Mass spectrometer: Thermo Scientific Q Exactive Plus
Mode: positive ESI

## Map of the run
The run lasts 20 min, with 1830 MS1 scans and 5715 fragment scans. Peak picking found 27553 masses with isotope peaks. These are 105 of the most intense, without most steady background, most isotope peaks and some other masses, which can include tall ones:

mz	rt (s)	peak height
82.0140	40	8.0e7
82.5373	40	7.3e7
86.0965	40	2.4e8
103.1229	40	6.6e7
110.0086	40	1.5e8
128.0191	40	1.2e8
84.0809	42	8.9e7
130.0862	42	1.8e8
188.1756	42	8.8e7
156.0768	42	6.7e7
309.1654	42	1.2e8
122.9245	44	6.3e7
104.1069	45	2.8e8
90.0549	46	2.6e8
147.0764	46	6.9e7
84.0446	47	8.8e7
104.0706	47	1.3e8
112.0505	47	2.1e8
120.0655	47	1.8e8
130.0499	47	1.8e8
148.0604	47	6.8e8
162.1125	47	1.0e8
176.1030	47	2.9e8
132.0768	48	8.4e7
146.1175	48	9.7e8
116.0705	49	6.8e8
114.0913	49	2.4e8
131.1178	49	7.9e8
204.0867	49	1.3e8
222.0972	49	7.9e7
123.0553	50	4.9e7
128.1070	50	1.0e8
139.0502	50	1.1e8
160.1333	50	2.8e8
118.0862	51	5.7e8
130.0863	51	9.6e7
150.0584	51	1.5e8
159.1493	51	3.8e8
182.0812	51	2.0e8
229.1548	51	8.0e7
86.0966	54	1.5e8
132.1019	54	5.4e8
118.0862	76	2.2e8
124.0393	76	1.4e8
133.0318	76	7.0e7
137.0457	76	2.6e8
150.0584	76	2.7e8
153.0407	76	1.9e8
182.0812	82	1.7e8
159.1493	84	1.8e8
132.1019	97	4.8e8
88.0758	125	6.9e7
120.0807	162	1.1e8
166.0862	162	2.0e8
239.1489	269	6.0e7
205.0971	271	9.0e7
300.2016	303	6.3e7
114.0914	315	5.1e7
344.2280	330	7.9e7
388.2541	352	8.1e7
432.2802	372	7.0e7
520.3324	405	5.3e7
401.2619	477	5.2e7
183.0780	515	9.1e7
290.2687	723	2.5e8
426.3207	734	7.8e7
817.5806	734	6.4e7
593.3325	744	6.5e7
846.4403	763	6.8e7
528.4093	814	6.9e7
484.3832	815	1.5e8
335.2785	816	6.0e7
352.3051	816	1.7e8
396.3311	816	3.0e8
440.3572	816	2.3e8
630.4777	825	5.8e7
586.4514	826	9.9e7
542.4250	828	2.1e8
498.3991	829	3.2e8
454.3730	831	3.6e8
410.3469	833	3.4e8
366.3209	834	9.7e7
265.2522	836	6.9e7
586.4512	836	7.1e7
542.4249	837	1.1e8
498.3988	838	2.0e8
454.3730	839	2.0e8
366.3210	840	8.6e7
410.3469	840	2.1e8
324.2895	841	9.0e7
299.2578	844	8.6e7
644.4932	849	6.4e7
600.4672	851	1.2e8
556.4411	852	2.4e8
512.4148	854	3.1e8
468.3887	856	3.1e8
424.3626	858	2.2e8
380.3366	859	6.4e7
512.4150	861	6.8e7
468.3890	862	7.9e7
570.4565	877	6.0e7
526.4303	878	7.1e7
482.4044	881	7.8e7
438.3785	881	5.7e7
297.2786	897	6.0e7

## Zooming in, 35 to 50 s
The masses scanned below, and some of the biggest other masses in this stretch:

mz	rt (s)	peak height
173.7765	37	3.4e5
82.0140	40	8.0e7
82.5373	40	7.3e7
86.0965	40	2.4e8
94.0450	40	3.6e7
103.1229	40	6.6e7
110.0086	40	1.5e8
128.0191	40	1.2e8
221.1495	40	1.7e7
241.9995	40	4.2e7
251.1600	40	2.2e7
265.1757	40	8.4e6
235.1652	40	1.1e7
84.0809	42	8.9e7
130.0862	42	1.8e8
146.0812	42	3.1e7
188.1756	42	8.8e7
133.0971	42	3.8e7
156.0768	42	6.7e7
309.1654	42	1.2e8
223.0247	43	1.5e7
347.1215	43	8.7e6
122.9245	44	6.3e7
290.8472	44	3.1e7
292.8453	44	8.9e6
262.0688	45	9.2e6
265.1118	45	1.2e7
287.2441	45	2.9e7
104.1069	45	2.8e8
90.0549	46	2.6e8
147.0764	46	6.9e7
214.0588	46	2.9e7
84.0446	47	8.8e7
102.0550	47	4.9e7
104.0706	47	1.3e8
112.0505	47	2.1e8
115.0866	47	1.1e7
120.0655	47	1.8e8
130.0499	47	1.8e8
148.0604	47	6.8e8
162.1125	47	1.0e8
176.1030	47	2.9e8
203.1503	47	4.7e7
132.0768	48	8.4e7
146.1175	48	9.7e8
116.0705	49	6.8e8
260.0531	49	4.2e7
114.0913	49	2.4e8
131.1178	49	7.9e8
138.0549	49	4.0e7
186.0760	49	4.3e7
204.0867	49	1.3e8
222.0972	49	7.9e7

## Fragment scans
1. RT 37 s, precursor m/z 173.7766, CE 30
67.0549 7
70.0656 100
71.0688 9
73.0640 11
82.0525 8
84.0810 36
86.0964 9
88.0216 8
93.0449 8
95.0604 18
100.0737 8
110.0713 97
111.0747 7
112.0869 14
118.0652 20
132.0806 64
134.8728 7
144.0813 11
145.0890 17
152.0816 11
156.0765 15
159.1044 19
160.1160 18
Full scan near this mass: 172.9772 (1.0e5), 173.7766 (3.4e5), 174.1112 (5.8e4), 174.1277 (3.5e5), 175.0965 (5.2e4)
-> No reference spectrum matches. Formula: undetermined. The spectrum may be mixed.

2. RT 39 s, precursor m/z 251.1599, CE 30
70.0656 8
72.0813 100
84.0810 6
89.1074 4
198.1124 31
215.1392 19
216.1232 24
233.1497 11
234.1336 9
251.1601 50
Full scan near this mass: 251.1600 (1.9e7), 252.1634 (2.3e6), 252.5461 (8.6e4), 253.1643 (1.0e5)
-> C10H23N2O5+; most likely C10H22N2O5 as [M+H]+. No structure assigned. Estimated probability 1.00. Likely class: Organooxygen compounds.
Structure candidates for C10H22N2O5 [M+H]+, most likely first:
NCCCCNCC(=O)C(O)C(O)C(O)CO (in silico) (5%)
NCCCCNC1C(O)OC(CO)C(O)C1O (in silico) (4%)
NCCCCNCC1(O)OC(CO)C(O)C1O (in silico) (4%)
NCCCCNC(C=O)C(O)C(O)C(O)CO (in silico) (3%)
something else (84%)
Peak assignments:
70.0656: C4H8N+
72.0813: C4H10N+
84.0810: C5H10N+
89.1074: C4H13N2+
198.1124: C10H16NO3+
215.1392: C10H19N2O3+
216.1232: C10H18NO4+
233.1497: C10H21N2O4+
234.1336: C10H20NO5+
251.1601: precursor

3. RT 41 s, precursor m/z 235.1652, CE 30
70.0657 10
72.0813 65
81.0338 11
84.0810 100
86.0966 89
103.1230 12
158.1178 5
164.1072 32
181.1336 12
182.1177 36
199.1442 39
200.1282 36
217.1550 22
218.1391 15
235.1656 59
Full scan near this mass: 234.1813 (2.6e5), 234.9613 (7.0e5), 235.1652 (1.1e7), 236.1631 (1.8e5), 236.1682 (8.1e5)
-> C10H23N2O4+; most likely C10H22N2O4 as [M+H]+. No structure assigned. Estimated probability 0.97. Likely class: Organooxygen compounds.
Structure candidates for C10H22N2O4 [M+H]+, most likely first:
1-(5-aminopentylamino)-3,4,5-trihydroxypentan-2-one, NCCCCCNCC(=O)C(O)C(O)CO (39%)
NCCCCCNCC1OC(O)C(O)C1O (in silico) (3%)
something else (58%)
Peak assignments:
70.0657: C4H8N+
72.0813: C4H10N+
81.0338: C5H5O+
84.0810: C5H10N+
86.0966: C5H12N+
103.1230: C5H15N2+
158.1178: C8H16NO2+
164.1072: C10H14NO+
181.1336: C10H17N2O+
182.1177: C10H16NO2+
199.1442: C10H19N2O2+
200.1282: C10H18NO3+
217.1550: C10H21N2O3+
218.1391: C10H20NO4+
235.1656: precursor

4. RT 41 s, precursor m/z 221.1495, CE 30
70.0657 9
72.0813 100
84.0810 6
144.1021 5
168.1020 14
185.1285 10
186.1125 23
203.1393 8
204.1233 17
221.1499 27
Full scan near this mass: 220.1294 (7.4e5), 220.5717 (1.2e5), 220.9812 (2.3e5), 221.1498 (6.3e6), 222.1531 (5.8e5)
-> C9H21N2O4+; most likely C9H20N2O4 as [M+H]+. No structure assigned. Estimated probability 0.99.
Structure candidates for C9H20N2O4 [M+H]+, most likely first:
NCCCCNCC(=O)C(O)C(O)CO (in silico) (18%)
2-(4-aminobutylamino)oxane-3,4,5-triol, NCCCCNC1OCC(O)C(O)C1O (7%)
something else (75%)
Peak assignments:
70.0657: C4H8N+
72.0813: C4H10N+
84.0810: C5H10N+
144.1021: C7H14NO2+
168.1020: C9H14NO2+
185.1285: C9H17N2O2+
186.1125: C9H16NO3+
203.1393: C9H19N2O3+
204.1233: C9H18NO4+
221.1499: precursor

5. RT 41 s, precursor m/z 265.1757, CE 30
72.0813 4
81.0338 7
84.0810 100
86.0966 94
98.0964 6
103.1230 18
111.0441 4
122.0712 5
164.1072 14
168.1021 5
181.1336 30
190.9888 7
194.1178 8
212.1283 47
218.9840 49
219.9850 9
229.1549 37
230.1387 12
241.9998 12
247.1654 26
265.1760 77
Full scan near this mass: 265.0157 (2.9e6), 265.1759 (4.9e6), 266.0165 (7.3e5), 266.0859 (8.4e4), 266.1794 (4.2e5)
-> C11H25N2O5+; most likely C11H24N2O5 as [M+H]+. No structure assigned. Estimated probability 1.00.
Structure candidates for C11H24N2O5 [M+H]+, most likely first:
NCCCCCNCC(=O)C(O)C(O)C(O)CO (in silico) (11%)
NCCCCCNC(C=O)C(O)C(O)C(O)CO (in silico) (3%)
something else (86%)
Peak assignments:
72.0813: C4H10N+
81.0338: C5H5O+
84.0810: C5H10N+
86.0966: C5H12N+
98.0964: C6H12N+
103.1230: C5H15N2+
111.0441: C6H7O2+
164.1072: C10H14NO+
168.1021: C9H14NO2+
181.1336: C10H17N2O+
194.1178: C11H16NO2+
212.1283: C11H18NO3+
229.1549: C11H21N2O3+
230.1387: C11H20NO4+
247.1654: C11H23N2O4+
265.1760: precursor

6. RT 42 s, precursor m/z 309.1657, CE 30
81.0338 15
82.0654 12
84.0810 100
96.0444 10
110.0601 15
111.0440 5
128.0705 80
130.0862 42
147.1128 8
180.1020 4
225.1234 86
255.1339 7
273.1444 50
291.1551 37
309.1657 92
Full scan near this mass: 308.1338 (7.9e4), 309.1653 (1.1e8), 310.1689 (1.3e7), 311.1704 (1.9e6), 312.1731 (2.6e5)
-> Putatively fructosyl-lysine (C12H24N2O7, [M+H]+): NC(CCCCNCC(=O)C(O)C(O)C(O)CO)C(=O)O.
Peak assignments:
81.0338: C5H5O+
82.0654: C5H8N+
84.0810: C5H10N+
96.0444: C5H6NO+
110.0601: C6H8NO+
111.0440: C6H7O2+
128.0705: C6H10NO2+
130.0862: C6H12NO2+ (*CCCCC(N)C(=O)O)
147.1128: C6H15N2O2+ (*NCCCCC(N)C(=O)O)
180.1020: C10H14NO2+
225.1234: C11H17N2O3+
255.1339: C12H19N2O4+
273.1444: C12H21N2O5+
291.1551: C12H23N2O6+
309.1657: precursor

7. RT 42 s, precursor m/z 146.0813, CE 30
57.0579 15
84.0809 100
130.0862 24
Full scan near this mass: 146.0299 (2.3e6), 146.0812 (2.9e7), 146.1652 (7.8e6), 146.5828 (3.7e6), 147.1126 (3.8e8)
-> Ion formula C6H12NO3+; adduct and structure open. Estimated probability 0.97.
Peak assignments:
84.0809: C5H10N+

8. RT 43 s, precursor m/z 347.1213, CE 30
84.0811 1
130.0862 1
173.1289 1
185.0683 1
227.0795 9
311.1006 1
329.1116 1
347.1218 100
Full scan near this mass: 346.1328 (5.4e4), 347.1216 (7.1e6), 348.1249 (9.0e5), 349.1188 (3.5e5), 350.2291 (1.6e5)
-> Elutes with scan 6, and together they fit one molecule, C12H24N2O7, as [M+H]+ there and [M+K]+ here. [M+K]+ of C12H24N2O7, probably fructosyl-lysine, NC(CCCCNCC(=O)C(O)C(O)C(O)CO)C(=O)O. Another ion of the same compound would help confirm this. Estimated probability 0.71.
Peak assignments:
84.0811: C5H10N+
130.0862: C6H12NO2+ (*CCCCC(N)C(=O)O)
173.1289: C8H17N2O2+
185.0683: C6H14KN2O2+
227.0795: C8H16KN2O3+
311.1006: C12H20KN2O5+
329.1116: C12H22KN2O6+
347.1218: precursor

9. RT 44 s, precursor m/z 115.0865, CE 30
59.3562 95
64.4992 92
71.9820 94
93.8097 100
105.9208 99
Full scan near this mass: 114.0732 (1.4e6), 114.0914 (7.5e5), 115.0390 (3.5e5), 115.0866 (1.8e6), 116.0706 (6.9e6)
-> Ion formula C5H11N2O+; adduct and structure open. Another ion of the same compound would help confirm this. Much of the strong signal is not assigned to this ion.

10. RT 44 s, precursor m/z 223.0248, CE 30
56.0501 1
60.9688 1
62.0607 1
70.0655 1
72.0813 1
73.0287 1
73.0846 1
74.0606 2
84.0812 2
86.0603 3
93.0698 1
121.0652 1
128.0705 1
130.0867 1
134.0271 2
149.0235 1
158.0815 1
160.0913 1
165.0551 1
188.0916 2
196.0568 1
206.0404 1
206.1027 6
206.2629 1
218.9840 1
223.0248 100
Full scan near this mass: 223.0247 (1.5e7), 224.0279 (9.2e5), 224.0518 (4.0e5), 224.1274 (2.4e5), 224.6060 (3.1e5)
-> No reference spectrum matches. Formula: undetermined. Neutral losses: C2H2O3 to 149.0235. Fragments with one fitting formula: 74.0606 C3H8NO+, 62.0607 C2H8NO+.

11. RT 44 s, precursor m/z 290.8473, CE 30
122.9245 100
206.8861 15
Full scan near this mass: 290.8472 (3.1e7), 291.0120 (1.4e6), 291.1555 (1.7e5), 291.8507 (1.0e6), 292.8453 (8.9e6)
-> Likely inorganic or metal-containing ion. Estimated probability 0.80.

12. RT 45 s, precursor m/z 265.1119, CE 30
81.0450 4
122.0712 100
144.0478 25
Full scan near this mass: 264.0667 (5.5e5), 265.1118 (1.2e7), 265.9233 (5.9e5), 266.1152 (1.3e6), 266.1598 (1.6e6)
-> Ion formula C12H17N4OS+; adduct and structure open. Estimated probability 1.00. Likely class: Diazines.
Peak assignments:
81.0450: C4H5N2+
122.0712: C6H8N3+
144.0478: C6H10NOS+

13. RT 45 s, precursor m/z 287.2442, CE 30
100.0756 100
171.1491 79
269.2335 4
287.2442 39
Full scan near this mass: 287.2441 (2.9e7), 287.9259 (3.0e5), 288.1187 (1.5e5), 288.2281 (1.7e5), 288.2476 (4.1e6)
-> Tentatively N1,N12-Diacetylspermine, CC(=O)NCCCNCCCCNCCCNC(C)=O (C14H30N4O2, [M+H]+). Estimated probability 0.61.
Structure candidates for C14H30N4O2 [M+H]+, most likely first:
N1,N12-Diacetylspermine, CC(=O)NCCCNCCCCNCCCNC(C)=O (61%)
something else (39%)
Peak assignments:
100.0756: C5H10NO+
171.1491: C9H19N2O+
269.2335: C14H29N4O+
287.2442: precursor

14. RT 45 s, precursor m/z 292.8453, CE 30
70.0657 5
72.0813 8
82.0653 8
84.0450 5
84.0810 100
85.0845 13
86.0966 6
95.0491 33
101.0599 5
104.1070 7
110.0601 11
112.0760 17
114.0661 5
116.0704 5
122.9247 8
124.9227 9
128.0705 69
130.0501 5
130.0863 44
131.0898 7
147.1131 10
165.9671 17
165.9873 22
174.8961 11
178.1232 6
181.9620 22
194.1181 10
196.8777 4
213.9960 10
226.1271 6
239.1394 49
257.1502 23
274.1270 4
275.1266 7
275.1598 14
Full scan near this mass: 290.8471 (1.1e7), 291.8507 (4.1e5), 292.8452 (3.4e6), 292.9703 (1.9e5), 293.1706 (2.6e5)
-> Likely inorganic or metal-containing ion. A better scan would help confirm this. Estimated probability 0.78.

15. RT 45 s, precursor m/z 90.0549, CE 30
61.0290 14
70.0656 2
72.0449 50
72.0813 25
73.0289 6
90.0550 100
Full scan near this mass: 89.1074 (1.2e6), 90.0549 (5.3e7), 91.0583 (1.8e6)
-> C3H8NO2+; most likely C3H7NO2 as [M+H]+. No structure assigned. Estimated probability 0.75.
Structure candidates for C3H7NO2 [M+H]+, most likely first:
Alanine, CC(N)C(=O)O (9%)
1-amino-1-hydroxypropan-2-one, CC(=O)C(N)O (6%)
Lactamide, CC(O)C(N)=O (3%)
something else (82%)
Peak assignments:
61.0290: C2H5O2+
72.0449: C3H6NO+
73.0289: C3H5O2+
90.0550: precursor

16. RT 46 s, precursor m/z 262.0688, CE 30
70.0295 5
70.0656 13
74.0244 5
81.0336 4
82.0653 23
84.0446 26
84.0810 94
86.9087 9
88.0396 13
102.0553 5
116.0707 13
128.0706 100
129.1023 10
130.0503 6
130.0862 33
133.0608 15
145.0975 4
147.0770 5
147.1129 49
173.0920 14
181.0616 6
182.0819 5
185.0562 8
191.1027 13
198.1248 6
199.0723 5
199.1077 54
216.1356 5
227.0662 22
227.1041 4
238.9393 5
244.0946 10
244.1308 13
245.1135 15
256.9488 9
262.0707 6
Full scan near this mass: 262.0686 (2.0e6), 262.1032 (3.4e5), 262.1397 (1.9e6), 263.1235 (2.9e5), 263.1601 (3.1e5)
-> C8H17KNO6+; most likely C8H17NO6 as [M+K]+. No structure assigned. Another ion of the same compound would help confirm this. Estimated probability 0.91.
Peak assignments:
70.0295: C3H4NO+
70.0656: C4H8N+
74.0244: C2H4NO2+
81.0336: C5H5O+
82.0653: C5H8N+
84.0446: C4H6NO+
84.0810: C5H10N+
88.0396: C3H6NO2+
102.0553: C4H8NO2+
116.0707: C5H10NO2+
128.0706: C6H10NO2+
130.0503: C5H8NO3+
130.0862: C6H12NO2+
262.0707: precursor

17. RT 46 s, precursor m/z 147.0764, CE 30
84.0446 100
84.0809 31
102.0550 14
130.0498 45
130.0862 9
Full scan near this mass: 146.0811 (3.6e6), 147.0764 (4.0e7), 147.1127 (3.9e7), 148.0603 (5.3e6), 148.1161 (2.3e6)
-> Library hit: Glutamine; C5H10N2O3; [M+H]+; C(N)(CCC(N)=O)C(=O)O.
Peak assignments:
84.0446: C4H6NO+
102.0550: C4H8NO2+
130.0498: C5H8NO3+

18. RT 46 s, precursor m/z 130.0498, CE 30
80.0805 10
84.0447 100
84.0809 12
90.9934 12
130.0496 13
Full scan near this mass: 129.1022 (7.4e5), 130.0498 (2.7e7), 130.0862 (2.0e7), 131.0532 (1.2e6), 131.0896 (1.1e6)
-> Appears at about the same time as scan 17, and together they fit one molecule, C5H10N2O3, as [M+H]+ there and [M+H-NH3]+ here. So this ion is probably C5H8NO3+.
Structure candidates for C5H7NO3 [M+H]+, most likely first:
Pyroglutamic acid, O=C1CCC(C(=O)O)N1 (11%)
something else (89%)
Peak assignments:
84.0447: C4H6NO+
130.0496: precursor

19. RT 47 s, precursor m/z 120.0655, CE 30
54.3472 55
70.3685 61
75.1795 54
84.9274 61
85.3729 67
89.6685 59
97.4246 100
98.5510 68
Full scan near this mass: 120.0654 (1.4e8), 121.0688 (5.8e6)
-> Best ion formula, uncertain: C4H10NO3+. Another ion of the same compound would help confirm this. Much of the strong signal is not assigned to this ion.

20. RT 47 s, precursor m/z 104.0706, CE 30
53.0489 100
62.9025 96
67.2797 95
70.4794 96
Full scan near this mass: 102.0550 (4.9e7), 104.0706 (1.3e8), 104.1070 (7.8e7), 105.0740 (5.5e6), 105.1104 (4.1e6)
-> Best ion formula, uncertain: C4H10NO2+. Another ion of the same compound would help confirm this. Much of the strong signal is not assigned to this ion.

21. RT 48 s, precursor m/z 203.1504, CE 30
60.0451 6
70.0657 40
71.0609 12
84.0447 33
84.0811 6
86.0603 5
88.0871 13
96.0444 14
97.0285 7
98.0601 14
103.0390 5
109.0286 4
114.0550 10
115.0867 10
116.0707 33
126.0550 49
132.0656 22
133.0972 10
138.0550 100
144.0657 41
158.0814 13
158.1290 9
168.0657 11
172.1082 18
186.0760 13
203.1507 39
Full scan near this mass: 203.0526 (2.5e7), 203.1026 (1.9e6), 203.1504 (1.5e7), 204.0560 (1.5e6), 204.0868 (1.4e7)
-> Ion formula C8H19N4O2+; adduct and structure open. A better scan would help confirm this. The spectrum may be mixed.

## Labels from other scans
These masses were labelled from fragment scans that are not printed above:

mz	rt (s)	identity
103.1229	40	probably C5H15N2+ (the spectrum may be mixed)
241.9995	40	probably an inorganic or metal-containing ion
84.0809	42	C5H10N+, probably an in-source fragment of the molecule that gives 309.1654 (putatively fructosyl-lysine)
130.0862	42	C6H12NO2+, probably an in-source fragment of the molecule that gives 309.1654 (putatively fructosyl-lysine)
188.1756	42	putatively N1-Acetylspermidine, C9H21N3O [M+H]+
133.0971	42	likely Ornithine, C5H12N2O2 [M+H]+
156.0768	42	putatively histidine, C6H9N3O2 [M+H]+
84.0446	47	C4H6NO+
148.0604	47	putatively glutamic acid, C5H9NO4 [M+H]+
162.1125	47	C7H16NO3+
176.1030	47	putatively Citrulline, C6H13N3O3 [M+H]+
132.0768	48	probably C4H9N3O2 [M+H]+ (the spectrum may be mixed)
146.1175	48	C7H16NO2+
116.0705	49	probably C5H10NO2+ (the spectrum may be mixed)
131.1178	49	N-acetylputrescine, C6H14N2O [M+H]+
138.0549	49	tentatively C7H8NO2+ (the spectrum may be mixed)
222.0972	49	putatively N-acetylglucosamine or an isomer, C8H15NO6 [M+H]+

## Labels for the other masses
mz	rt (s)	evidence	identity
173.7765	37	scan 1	unknown
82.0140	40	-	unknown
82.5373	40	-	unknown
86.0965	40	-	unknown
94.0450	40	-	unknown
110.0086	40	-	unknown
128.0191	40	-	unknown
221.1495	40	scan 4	probably C9H20N2O4 [M+H]+
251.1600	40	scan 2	probably C10H22N2O5 [M+H]+
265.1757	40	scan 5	probably C11H24N2O5 [M+H]+
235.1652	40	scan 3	probably C10H22N2O4 [M+H]+
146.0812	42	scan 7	C6H12NO3+
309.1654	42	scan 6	putatively fructosyl-lysine, C12H24N2O7 [M+H]+
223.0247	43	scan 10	unknown
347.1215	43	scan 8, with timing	probably [M+K]+ of the molecule that gives 309.1654 (putatively fructosyl-lysine)
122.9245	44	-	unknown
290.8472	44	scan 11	probably an inorganic or metal-containing ion
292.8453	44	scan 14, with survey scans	probably an isotope peak of 290.8472
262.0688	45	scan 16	probably C8H17NO6 [M+K]+
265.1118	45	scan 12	C12H17N4OS+
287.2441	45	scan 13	tentatively N1,N12-Diacetylspermine, C14H30N4O2 [M+H]+
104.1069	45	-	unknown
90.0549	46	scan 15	probably C3H7NO2 [M+H]+
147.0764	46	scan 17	putatively Glutamine, C5H10N2O3 [M+H]+
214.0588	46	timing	probably [M+K]+ of the molecule that gives 176.1030 (putatively Citrulline)
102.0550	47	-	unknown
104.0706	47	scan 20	tentatively C4H10NO2+ (the spectrum may be mixed)
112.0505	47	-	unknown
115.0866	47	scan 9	probably C5H11N2O+ (the spectrum may be mixed)
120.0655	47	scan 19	tentatively C4H10NO3+ (the spectrum may be mixed)
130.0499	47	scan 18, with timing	probably [M+H-NH3]+ of the molecule that gives 147.0764 (putatively Glutamine)
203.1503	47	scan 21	probably C8H19N4O2+ (the spectrum may be mixed)
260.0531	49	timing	probably [M+K]+ of the molecule that gives 222.0972 (putatively N-acetylglucosamine or an isomer)
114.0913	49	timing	probably [M+H-NH3]+ of the molecule that gives 131.1178 (N-acetylputrescine)
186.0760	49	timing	probably [M+H-2H2O]+ of the molecule that gives 222.0972 (putatively N-acetylglucosamine or an isomer)
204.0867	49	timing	probably [M+H-H2O]+ of the molecule that gives 222.0972 (putatively N-acetylglucosamine or an isomer)

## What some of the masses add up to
- At 42 s, 4 masses probably come from one molecule, putatively fructosyl-lysine (C12H24N2O7): 309.1654 [M+H]+, 347.1215 [M+K]+, 84.0809 fragment and 130.0862 fragment.
- At 46 s, 2 masses probably come from one molecule, putatively Glutamine (C5H10N2O3): 147.0764 [M+H]+ and 130.0499 [M+H-NH3]+.
- At 47 s, 2 masses probably come from one molecule, putatively Citrulline (C6H13N3O3): 176.1030 [M+H]+ and 214.0588 [M+K]+.
- At 49 s, 2 masses probably come from one molecule, N-acetylputrescine (C6H14N2O): 131.1178 [M+H]+ and 114.0913 [M+H-NH3]+.
- At 49 s, 4 masses probably come from one molecule, putatively N-acetylglucosamine or an isomer (C8H15NO6): 222.0972 [M+H]+, 260.0531 [M+K]+, 204.0867 [M+H-H2O]+ and 186.0760 [M+H-2H2O]+.